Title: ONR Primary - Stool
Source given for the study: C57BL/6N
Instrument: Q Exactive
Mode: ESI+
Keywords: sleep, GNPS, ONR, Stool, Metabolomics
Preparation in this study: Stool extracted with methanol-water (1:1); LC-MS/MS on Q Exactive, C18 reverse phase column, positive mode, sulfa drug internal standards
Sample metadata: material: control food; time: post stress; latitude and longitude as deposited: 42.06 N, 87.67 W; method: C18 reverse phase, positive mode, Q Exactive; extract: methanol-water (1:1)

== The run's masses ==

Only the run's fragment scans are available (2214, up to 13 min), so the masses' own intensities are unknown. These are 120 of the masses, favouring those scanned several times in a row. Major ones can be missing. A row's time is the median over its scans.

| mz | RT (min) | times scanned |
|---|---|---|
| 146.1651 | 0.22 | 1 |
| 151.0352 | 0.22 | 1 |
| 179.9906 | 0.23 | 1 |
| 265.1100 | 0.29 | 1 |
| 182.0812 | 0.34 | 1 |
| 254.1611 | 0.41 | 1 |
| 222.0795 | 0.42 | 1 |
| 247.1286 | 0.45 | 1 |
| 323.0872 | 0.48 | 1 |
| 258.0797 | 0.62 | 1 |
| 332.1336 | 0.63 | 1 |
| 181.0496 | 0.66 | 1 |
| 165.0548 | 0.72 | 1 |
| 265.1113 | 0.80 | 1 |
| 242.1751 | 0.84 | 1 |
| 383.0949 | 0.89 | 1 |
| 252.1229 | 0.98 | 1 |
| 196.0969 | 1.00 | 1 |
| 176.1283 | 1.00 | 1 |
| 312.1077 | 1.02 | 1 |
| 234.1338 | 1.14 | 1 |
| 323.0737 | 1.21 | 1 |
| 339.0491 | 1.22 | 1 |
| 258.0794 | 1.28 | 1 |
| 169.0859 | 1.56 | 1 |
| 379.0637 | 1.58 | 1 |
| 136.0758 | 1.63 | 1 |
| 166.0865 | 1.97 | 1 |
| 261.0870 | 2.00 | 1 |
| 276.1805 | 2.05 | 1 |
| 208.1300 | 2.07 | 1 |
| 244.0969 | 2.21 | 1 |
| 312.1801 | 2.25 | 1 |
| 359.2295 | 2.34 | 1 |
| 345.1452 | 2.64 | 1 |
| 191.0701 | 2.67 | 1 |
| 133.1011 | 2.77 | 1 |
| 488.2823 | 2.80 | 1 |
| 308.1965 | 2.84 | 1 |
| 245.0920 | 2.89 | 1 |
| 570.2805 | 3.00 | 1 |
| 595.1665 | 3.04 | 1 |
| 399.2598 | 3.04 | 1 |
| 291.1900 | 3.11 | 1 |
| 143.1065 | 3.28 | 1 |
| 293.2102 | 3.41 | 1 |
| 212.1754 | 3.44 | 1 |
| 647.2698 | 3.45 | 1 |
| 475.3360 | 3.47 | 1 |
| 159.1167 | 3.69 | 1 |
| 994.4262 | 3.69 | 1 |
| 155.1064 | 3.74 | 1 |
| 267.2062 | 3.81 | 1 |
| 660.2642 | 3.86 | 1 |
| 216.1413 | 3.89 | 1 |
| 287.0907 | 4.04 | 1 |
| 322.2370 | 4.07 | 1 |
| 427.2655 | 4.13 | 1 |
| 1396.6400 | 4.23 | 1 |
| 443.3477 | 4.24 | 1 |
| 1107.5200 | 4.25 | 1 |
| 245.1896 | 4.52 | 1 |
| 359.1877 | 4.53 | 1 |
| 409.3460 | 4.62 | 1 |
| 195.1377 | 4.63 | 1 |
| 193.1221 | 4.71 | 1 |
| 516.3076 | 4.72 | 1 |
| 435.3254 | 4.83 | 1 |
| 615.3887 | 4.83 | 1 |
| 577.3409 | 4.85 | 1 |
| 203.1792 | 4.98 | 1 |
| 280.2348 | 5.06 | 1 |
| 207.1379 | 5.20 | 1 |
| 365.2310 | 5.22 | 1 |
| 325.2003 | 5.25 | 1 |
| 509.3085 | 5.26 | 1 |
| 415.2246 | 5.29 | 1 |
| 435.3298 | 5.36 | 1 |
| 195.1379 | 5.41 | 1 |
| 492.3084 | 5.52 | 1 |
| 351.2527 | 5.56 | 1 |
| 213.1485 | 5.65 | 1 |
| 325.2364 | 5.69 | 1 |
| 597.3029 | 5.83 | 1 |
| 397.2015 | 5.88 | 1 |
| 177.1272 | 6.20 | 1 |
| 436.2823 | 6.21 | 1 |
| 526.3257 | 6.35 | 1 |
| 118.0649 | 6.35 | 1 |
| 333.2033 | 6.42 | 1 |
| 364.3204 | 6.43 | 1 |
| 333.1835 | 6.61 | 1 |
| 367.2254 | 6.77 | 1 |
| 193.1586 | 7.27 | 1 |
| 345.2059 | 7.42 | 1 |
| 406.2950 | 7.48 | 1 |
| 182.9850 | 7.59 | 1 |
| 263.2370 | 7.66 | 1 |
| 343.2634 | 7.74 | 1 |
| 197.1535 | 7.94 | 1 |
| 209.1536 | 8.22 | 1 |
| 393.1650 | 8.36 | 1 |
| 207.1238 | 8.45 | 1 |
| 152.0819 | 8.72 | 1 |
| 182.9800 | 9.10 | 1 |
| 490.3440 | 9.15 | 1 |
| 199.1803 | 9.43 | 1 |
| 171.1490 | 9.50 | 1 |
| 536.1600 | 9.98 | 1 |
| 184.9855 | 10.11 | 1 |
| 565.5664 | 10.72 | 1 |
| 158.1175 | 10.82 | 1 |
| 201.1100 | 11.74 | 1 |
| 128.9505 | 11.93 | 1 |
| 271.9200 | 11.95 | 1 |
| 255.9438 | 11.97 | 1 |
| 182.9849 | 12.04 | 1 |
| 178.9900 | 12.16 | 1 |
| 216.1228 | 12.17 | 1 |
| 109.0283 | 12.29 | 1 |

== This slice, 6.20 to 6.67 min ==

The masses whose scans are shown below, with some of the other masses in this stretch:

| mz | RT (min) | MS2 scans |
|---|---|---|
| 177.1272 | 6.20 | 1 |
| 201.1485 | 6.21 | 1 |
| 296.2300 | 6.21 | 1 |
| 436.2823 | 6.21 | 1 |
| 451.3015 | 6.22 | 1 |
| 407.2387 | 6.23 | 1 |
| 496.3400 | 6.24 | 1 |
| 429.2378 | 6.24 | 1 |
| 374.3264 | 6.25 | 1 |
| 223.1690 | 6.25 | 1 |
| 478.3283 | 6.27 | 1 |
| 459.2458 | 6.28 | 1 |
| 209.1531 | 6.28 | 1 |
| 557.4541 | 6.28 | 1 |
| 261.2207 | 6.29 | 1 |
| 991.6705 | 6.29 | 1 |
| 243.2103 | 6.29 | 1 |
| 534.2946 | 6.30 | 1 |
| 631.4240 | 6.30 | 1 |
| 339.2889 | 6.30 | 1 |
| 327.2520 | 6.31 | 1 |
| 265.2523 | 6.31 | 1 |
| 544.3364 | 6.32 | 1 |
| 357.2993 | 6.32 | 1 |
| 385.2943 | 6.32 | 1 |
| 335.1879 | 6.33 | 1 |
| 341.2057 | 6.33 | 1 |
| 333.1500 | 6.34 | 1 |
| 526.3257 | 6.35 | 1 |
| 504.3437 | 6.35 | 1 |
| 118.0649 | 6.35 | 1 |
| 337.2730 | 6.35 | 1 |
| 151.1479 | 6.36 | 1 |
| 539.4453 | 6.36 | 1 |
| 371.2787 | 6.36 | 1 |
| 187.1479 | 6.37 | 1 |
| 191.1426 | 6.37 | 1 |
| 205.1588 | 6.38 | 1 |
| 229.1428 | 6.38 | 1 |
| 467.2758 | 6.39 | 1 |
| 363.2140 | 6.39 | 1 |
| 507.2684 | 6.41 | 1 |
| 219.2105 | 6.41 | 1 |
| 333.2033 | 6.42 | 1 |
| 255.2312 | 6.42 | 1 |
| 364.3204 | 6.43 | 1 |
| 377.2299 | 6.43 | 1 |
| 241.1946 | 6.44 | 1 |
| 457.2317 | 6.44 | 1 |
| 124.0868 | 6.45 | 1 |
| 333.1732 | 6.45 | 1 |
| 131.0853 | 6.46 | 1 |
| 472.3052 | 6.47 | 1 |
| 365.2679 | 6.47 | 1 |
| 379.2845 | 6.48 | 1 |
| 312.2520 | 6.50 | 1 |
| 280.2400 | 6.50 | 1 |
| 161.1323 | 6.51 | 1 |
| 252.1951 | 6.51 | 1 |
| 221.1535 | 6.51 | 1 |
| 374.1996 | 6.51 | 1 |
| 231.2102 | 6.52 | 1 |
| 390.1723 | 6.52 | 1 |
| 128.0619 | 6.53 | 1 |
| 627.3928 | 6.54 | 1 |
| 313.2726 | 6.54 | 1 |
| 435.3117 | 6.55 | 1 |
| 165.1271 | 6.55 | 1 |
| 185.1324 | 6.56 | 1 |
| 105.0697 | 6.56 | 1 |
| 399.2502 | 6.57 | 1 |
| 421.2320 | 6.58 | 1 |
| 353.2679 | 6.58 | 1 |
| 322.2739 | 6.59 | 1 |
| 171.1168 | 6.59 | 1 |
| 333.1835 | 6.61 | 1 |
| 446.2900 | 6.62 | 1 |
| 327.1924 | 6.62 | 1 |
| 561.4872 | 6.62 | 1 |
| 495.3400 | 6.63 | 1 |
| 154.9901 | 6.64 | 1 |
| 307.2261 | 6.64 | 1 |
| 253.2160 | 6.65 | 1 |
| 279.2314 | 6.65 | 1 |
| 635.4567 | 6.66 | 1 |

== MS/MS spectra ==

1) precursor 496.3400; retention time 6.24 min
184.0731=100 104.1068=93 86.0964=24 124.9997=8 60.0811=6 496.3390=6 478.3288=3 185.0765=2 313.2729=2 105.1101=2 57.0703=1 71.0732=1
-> Peaks explained: 184.0731 C5H15NO4P+, 104.1068 C5H14NO+. Level 3: LPC 16:0 | C24H50NO7P | [M+H]+.

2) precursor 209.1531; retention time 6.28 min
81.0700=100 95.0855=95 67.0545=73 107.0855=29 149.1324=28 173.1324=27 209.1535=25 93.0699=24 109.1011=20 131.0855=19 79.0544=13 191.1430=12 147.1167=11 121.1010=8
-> Fragment formulas: 95.0855 C7H11+, 81.0700 C6H9+. The ion is C13H21O2+.

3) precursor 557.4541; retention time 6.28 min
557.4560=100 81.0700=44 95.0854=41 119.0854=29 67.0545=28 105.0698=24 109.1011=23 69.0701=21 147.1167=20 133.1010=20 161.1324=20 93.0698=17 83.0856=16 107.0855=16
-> Fragments: 119.0854 C9H11+, 95.0854 C7H11+, 81.0700 C6H9+, 67.0545 C5H7+. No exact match. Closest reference: DG 36:6 ([M+H]+ 613.4827), shifted by -56.0262 (-C3H4O). Ion C36H61O4+, neutral C36H60O4.

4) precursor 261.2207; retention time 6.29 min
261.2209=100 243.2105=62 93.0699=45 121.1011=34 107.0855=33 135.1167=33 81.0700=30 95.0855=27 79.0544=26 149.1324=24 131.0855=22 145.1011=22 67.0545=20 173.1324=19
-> Neutral losses: H2O to 243.2105. Assigned product ions: 243.2105 C18H27+, 121.1011 C9H13+, 107.0855 C8H11+, 93.0699 C7H9+. A weak lead: FA 18:3, C18H30O2, [M+H-H2O]+.

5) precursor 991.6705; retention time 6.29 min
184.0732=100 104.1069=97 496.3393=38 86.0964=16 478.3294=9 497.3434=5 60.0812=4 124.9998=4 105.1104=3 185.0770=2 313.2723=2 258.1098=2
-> Appears at about the same time as scan 1, and together they fit one molecule, C24H50NO7P, as [M+H]+ there and [2M+H]+ here. So this ion is probably C48H101N2O14P2+.

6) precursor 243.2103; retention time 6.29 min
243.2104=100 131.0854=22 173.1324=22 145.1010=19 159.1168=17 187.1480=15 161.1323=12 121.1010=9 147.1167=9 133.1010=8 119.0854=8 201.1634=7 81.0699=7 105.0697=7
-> Elutes with scan 4, and together they fit one molecule, C18H30O2, as [M+H-H2O]+ there and [M+H-2H2O]+ here. That would make the ion C18H27+.

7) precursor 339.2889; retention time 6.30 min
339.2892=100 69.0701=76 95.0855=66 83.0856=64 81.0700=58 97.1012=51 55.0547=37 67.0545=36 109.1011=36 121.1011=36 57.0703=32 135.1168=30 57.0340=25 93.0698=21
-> Peaks explained: 95.0855 C7H11+, 83.0856 C6H11+, 69.0701 C5H9+. The ion is C21H39O3+. Class: Glycerolipids.

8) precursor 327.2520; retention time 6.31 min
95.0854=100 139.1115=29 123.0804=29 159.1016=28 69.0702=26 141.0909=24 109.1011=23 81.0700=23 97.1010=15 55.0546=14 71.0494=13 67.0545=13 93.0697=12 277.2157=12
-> Peaks explained: 139.1115 C9H15O+, 95.0854 C7H11+. Likely formula C19H34O4 ([M+H]+, ion C19H35O4+).

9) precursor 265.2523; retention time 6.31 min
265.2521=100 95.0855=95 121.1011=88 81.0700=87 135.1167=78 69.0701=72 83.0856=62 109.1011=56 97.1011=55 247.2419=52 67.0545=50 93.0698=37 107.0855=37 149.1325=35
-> Fragments: 135.1167 C10H15+, 121.1011 C9H13+, 95.0855 C7H11+, 81.0700 C6H9+. The ion is C18H33O+. Class: Fatty Acyls.

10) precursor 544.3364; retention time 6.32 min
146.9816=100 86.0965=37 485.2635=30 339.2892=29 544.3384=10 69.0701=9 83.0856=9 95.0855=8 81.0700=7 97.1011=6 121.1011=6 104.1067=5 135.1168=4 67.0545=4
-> Assigned product ions: 485.2635 C23H43NaO7P+, 339.2892 C21H39O3+, 146.9816 C2H5NaO4P+, 86.0965 C5H12N+, 83.0856 C6H11+, 69.0701 C5H9+. [M+Na]+ of LPC 18:1, C26H52NO7P.

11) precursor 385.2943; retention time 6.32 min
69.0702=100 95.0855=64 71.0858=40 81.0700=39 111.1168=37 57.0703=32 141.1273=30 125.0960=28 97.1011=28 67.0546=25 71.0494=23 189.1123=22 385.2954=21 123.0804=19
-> Fragment formulas: 95.0855 C7H11+, 71.0858 C5H11+, 69.0702 C5H9+. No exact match. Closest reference: FA 18:1;O2 ([M+H-H2O]+ 297.2424), shifted by +88.0524 (+C4H8O2). That gives C22H41O5+. Treat the relationship as a lead only.

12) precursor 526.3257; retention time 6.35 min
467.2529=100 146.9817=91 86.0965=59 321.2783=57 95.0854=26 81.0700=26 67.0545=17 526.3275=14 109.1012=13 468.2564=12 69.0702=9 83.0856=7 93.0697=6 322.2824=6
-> Assigned ions: 467.2529 C23H41NaO6P+, 146.9817 C2H5NaO4P+. Likely formula C26H50NO6P ([M+Na]+, ion C26H50NNaO6P+).
Candidates for C26H50NO6P [M+Na]+, with the chance of each:
CCCCCC=CCC=CCCCCCCCC(=O)OCCCOP(=O)([O-])OCC[N+](C)(C)C (in silico), p=13%
CCCCCC=CCC=CCCCCCCCC1OCC(COP(=O)([O-])OCC[N+](C)(C)C)O1, p=11%
other, p=76%

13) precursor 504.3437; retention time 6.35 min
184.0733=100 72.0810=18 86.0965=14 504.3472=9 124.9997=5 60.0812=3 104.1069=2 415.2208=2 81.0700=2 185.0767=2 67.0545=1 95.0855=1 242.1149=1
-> Elutes with scan 12, and together they fit one molecule, C26H50NO6P, as [M+Na]+ there and [M+H]+ here. That would make the ion C26H51NO6P+.
Candidates for C26H50NO6P [M+H]+, with the chance of each:
CCCCCC=CCC=CCCCCCCCC1OCC(COP(=O)([O-])OCC[N+](C)(C)C)O1, p=7%
other, p=93%

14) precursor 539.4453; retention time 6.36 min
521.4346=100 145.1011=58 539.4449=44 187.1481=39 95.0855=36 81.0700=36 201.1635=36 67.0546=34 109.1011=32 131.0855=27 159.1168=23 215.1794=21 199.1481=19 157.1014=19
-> Appears at about the same time as scan 3, and the two masses fit one molecule, C36H60O4, as [M+H]+ there and [M+H-H2O]+ here. That would make the ion C36H59O3+.

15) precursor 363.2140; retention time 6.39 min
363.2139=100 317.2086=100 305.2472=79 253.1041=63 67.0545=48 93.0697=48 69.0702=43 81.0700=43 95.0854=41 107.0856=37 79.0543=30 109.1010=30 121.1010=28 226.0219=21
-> The ion is C19H32NaO5+. This ion alone may not settle the call.

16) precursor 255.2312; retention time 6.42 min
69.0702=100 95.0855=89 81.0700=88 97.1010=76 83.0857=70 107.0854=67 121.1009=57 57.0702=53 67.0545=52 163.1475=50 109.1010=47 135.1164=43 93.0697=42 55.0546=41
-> Fragment formulas: 95.0855 C7H11+, 69.0702 C5H9+. The ion is C16H31O2+. Class: Fatty Acyls.

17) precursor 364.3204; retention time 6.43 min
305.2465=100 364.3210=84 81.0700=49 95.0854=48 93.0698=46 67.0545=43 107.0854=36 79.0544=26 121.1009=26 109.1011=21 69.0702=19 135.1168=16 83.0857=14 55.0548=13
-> Peaks explained: 305.2465 C20H33O2+, 107.0854 C8H11+, 95.0854 C7H11+, 93.0698 C7H9+, 81.0700 C6H9+, 67.0545 C5H7+. Likely formula C23H42NO2 ([M]+, ion C23H42NO2+). Class: Organonitrogen compounds.

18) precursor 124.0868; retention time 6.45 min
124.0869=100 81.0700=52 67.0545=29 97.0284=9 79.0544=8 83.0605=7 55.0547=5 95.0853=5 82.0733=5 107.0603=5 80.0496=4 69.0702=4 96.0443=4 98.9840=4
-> Peaks explained: 83.0605 C4H7N2+, 67.0545 C5H7+, 55.0547 C4H7+. Likely formula C6H9N3 ([M+H]+, ion C6H10N3+).

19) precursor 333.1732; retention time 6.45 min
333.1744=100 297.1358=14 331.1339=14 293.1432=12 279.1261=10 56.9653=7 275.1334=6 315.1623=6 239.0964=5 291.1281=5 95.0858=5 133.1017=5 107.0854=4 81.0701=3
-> Reads as metal adduct ion.

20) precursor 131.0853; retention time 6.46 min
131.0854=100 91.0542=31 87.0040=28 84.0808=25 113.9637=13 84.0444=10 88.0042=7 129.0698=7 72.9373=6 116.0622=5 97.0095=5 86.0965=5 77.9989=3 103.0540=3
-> Low-mass fragments fit 129.0698 C10H9+, 103.0540 C8H7+, 91.0542 C7H7+. No confident formula. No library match.

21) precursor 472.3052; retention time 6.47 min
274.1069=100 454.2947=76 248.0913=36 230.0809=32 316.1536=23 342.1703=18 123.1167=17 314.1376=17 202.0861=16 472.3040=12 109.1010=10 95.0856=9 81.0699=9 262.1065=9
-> Assigned product ions: 454.2947 C28H40NO4+, 274.1069 C15H16NO4+, 248.0913 C13H14NO4+. The ion is C28H42NO5+. Class: Prenol lipids.

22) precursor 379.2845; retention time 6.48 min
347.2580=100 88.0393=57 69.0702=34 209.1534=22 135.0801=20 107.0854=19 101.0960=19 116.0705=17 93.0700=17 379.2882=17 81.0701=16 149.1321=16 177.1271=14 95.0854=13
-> Neutral losses: CH4O to 347.2580. Assigned product ions: 347.2580 C22H35O3+, 69.0702 C5H9+. Likely formula C23H38O4 ([M+H]+, ion C23H39O4+).

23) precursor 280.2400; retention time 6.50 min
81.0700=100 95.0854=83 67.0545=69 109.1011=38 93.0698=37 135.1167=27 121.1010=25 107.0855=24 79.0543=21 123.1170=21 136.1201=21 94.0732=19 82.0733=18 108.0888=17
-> Tentative composition C16H35KN+. This ion alone may not settle the call.

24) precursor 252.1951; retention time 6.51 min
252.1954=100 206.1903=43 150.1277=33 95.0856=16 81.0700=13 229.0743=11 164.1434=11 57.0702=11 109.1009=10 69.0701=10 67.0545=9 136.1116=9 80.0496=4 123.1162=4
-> Fragment formulas: 206.1903 C14H24N+, 164.1434 C11H18N+, 150.1277 C10H16N+, 95.0856 C7H11+, 81.0700 C6H9+, 57.0702 C4H9+. The ion is C15H26NO2+.

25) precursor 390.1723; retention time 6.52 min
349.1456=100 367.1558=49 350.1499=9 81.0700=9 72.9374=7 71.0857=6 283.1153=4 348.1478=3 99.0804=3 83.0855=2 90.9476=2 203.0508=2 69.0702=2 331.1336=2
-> Low-mass fragments fit 81.0700 C6H9+, 71.0857 C5H11+. No confident formula. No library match.

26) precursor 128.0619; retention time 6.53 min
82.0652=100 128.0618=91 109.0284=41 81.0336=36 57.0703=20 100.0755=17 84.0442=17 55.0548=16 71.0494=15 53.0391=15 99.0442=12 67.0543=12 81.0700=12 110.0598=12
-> Low-mass fragments fit 53.0391 C4H5+. No confident formula. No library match.

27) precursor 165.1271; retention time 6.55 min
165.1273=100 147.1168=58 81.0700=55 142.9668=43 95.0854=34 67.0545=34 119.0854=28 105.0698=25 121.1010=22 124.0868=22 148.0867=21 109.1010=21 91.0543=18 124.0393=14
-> Neutral losses: H2O to 147.1168, C2H6O to 119.0854. Low-mass fragments fit 147.1168 C11H15+, 119.0854 C9H11+, 95.0854 C7H11+, 81.0700 C6H9+, 67.0545 C5H7+. No confident formula. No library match.

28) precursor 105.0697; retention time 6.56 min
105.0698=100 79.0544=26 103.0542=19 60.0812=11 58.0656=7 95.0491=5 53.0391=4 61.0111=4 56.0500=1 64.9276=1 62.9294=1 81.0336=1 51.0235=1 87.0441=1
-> Assigned product ions: 79.0544 C6H7+, 53.0391 C4H5+. The ion is C8H9+.

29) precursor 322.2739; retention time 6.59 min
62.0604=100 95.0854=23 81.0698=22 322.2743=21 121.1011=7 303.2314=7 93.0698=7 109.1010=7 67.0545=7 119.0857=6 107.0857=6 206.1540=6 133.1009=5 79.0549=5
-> Fragments: 121.1011 C9H13+, 109.1010 C8H13+, 95.0854 C7H11+, 93.0698 C7H9+, 81.0698 C6H9+, 62.0604 C2H8NO+. A weak lead: NAE 18:3, C20H35NO2, [M+H]+.

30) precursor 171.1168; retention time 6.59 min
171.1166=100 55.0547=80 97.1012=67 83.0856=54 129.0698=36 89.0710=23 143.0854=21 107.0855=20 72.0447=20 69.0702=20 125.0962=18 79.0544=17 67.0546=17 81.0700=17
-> Assigned product ions: 143.0854 C11H11+, 129.0698 C10H9+, 83.0856 C6H11+, 55.0547 C4H7+. Tentative composition C13H15+.

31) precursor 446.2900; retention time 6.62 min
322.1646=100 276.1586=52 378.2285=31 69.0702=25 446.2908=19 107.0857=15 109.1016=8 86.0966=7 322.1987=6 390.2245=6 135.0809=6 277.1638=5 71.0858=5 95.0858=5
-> Neutral losses: C5H8 to 378.2285. Ranked ion formulas (unconfirmed): C26H40NO5+ 0.86. Assuming C26H40NO5+: peaks explained: 378.2285 C21H32NO5+, 322.1646 C17H24NO5+, 276.1586 C16H22NO3+. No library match.

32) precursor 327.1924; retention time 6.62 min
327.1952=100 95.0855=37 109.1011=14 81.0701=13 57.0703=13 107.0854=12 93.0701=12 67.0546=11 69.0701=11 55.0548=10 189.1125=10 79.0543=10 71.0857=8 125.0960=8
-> Low-mass fragments fit 109.1011 C8H13+, 107.0854 C8H11+, 95.0855 C7H11+, 81.0701 C6H9+, 57.0703 C4H9+. Ranked ion formulas (unconfirmed): C14H32O6P+ 0.48; C16H27N2O5+ 0.15. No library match.

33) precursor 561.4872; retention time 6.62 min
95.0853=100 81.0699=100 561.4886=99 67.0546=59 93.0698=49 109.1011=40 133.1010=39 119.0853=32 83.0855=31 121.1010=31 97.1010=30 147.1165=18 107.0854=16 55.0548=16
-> Fragments: 95.0853 C7H11+, 81.0699 C6H9+. The ion is C36H65O4+.
Candidates for C36H66O5 [M+H-H2O]+, with the chance of each:
CCCCCCC(O)CC=CCCCCCCCC(=O)OC(=O)CCCCCCCC=CCC(O)CCCCCC, p=4%
CCCCCC=CCC(CCCCCCCCC(=O)O)OC(CC=CCCCCC)CCCCCCCCC(=O)O, p=4%
CCCCCCC(CC=CCCCCCCCC(=O)O)OC(CC=CCCCCCCCC(=O)O)CCCCCC, p=4%
CCCCCCC(O)CC=CCCCCCCCC(=O)OC(CC=CCCCCCCCC(=O)O)CCCCCC, p=3%
other, p=85%

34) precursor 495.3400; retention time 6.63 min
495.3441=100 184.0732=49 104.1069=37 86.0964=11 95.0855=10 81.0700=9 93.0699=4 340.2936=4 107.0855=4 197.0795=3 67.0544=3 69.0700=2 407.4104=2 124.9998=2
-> Low-mass fragments fit 104.1069 C5H14NO+, 95.0855 C7H11+, 93.0699 C7H9+, 86.0964 C5H12N+, 81.0700 C6H9+. No confident formula. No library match.

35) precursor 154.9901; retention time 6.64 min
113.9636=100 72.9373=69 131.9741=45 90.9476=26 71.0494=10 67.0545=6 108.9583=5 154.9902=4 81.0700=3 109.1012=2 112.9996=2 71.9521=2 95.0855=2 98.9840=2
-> Reads as inorganic or metal-containing ion.

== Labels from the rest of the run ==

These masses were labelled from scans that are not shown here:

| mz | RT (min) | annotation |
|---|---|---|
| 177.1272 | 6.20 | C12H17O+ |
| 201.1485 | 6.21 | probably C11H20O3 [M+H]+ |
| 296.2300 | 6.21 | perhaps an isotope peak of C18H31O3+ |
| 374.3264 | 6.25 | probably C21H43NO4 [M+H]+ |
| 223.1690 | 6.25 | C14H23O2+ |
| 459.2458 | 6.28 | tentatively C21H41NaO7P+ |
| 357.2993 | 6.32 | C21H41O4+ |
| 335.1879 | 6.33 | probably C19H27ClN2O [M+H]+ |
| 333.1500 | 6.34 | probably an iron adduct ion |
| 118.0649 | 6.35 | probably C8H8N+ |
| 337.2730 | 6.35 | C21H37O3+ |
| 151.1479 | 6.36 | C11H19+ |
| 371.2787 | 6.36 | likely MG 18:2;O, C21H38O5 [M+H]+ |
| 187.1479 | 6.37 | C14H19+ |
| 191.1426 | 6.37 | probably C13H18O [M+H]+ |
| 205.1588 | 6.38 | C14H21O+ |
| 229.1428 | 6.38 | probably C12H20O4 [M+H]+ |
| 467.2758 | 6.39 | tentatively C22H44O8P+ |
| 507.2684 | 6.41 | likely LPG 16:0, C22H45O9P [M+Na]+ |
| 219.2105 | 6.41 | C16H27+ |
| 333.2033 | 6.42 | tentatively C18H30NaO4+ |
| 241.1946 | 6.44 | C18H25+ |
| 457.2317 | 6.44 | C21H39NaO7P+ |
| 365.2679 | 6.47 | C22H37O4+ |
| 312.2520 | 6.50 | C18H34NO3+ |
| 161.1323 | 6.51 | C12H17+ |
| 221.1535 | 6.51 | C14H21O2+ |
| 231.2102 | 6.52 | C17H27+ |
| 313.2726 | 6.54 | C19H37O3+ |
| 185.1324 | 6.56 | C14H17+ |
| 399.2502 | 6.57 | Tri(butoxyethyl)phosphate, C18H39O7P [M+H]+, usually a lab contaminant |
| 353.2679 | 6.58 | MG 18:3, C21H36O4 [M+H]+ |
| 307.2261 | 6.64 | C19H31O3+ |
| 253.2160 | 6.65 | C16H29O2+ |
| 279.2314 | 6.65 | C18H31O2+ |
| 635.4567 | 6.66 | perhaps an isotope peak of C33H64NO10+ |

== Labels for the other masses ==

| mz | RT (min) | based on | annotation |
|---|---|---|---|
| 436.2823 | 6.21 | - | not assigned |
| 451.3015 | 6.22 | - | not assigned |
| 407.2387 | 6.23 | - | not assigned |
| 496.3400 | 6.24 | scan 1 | LPC 16:0, C24H50NO7P [M+H]+ |
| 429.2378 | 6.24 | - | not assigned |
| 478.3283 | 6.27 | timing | probably [M+H-H2O]+ of the molecule that gives 496.3400 (LPC 16:0) |
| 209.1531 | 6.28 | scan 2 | C13H21O2+ |
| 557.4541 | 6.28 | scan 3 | probably C36H60O4 [M+H]+ |
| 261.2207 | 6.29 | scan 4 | tentatively FA 18:3, C18H30O2 [M+H-H2O]+ |
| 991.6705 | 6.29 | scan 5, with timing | probably [2M+H]+ of the molecule that gives 496.3400 (LPC 16:0) |
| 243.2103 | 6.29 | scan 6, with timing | probably [M+H-2H2O]+ of the molecule that gives 261.2207 (tentatively FA 18:3) |
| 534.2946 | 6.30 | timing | probably [M+K]+ of the molecule that gives 496.3400 (LPC 16:0) |
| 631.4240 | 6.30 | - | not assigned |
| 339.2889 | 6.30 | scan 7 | C21H39O3+ |
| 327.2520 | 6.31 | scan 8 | probably C19H34O4 [M+H]+ |
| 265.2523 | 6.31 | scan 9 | C18H33O+ |
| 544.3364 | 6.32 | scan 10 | LPC 18:1, C26H52NO7P [M+Na]+ |
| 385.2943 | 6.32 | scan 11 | C22H41O5+ |
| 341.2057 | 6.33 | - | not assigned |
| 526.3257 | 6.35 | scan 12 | probably C26H50NO6P [M+Na]+ |
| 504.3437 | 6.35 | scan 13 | C26H51NO6P+ |
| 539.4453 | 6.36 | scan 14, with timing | probably [M+H-H2O]+ of the molecule that gives 557.4541 (C36H60O4) |
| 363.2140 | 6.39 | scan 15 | probably C19H32NaO5+ |
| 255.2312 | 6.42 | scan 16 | C16H31O2+ |
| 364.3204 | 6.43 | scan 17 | probably C23H42NO2 [M]+ |
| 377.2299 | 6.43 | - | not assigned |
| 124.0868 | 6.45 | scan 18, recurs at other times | probably C6H9N3 [M+H]+ (perhaps background, or a peak's tail) |
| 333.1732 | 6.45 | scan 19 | probably a metal adduct ion |
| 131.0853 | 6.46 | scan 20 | not assigned |
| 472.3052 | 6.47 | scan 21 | C28H42NO5+ |
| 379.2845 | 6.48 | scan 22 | probably C23H38O4 [M+H]+ |
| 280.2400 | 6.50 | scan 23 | tentatively C16H35KN+ |
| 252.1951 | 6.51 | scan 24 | C15H26NO2+ |
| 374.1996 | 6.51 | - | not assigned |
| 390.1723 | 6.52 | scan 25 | not assigned |
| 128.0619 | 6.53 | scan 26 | not assigned |
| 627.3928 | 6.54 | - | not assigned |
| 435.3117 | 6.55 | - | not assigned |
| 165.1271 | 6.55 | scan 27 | not assigned |
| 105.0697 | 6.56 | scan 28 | probably C8H9+ |
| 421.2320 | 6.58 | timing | probably [M+Na]+ of the molecule that gives 399.2502 (Tri(butoxyethyl)phosphate), usually a lab contaminant |
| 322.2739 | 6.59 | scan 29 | tentatively NAE 18:3, C20H35NO2 [M+H]+ |
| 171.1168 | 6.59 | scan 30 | tentatively C13H15+ |
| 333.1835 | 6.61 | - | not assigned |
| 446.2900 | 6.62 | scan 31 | not assigned |
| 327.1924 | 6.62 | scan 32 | not assigned |
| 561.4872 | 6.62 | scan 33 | C36H65O4+ |
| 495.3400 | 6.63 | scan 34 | not assigned |
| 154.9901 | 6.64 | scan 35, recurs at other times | probably an inorganic or metal-containing ion (perhaps background, or a peak's tail) |

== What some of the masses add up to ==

- At 6.24 min, 4 masses probably come from one molecule, LPC 16:0 (C24H50NO7P): 496.3400 [M+H]+, 534.2946 [M+K]+, 478.3283 [M+H-H2O]+ and 991.6705 [2M+H]+.
- At 6.28 min, 2 masses probably come from one molecule, C36H60O4: 557.4541 [M+H]+ and 539.4453 [M+H-H2O]+.
- At 6.29 min, 2 masses probably come from one molecule, tentatively FA 18:3 (C18H30O2): 261.2207 [M+H-H2O]+ and 243.2103 [M+H-2H2O]+.
- At 6.57 min, 2 masses probably come from one molecule, Tri(butoxyethyl)phosphate (C18H39O7P), usually a lab contaminant: 399.2502 [M+H]+ and 421.2320 [M+Na]+.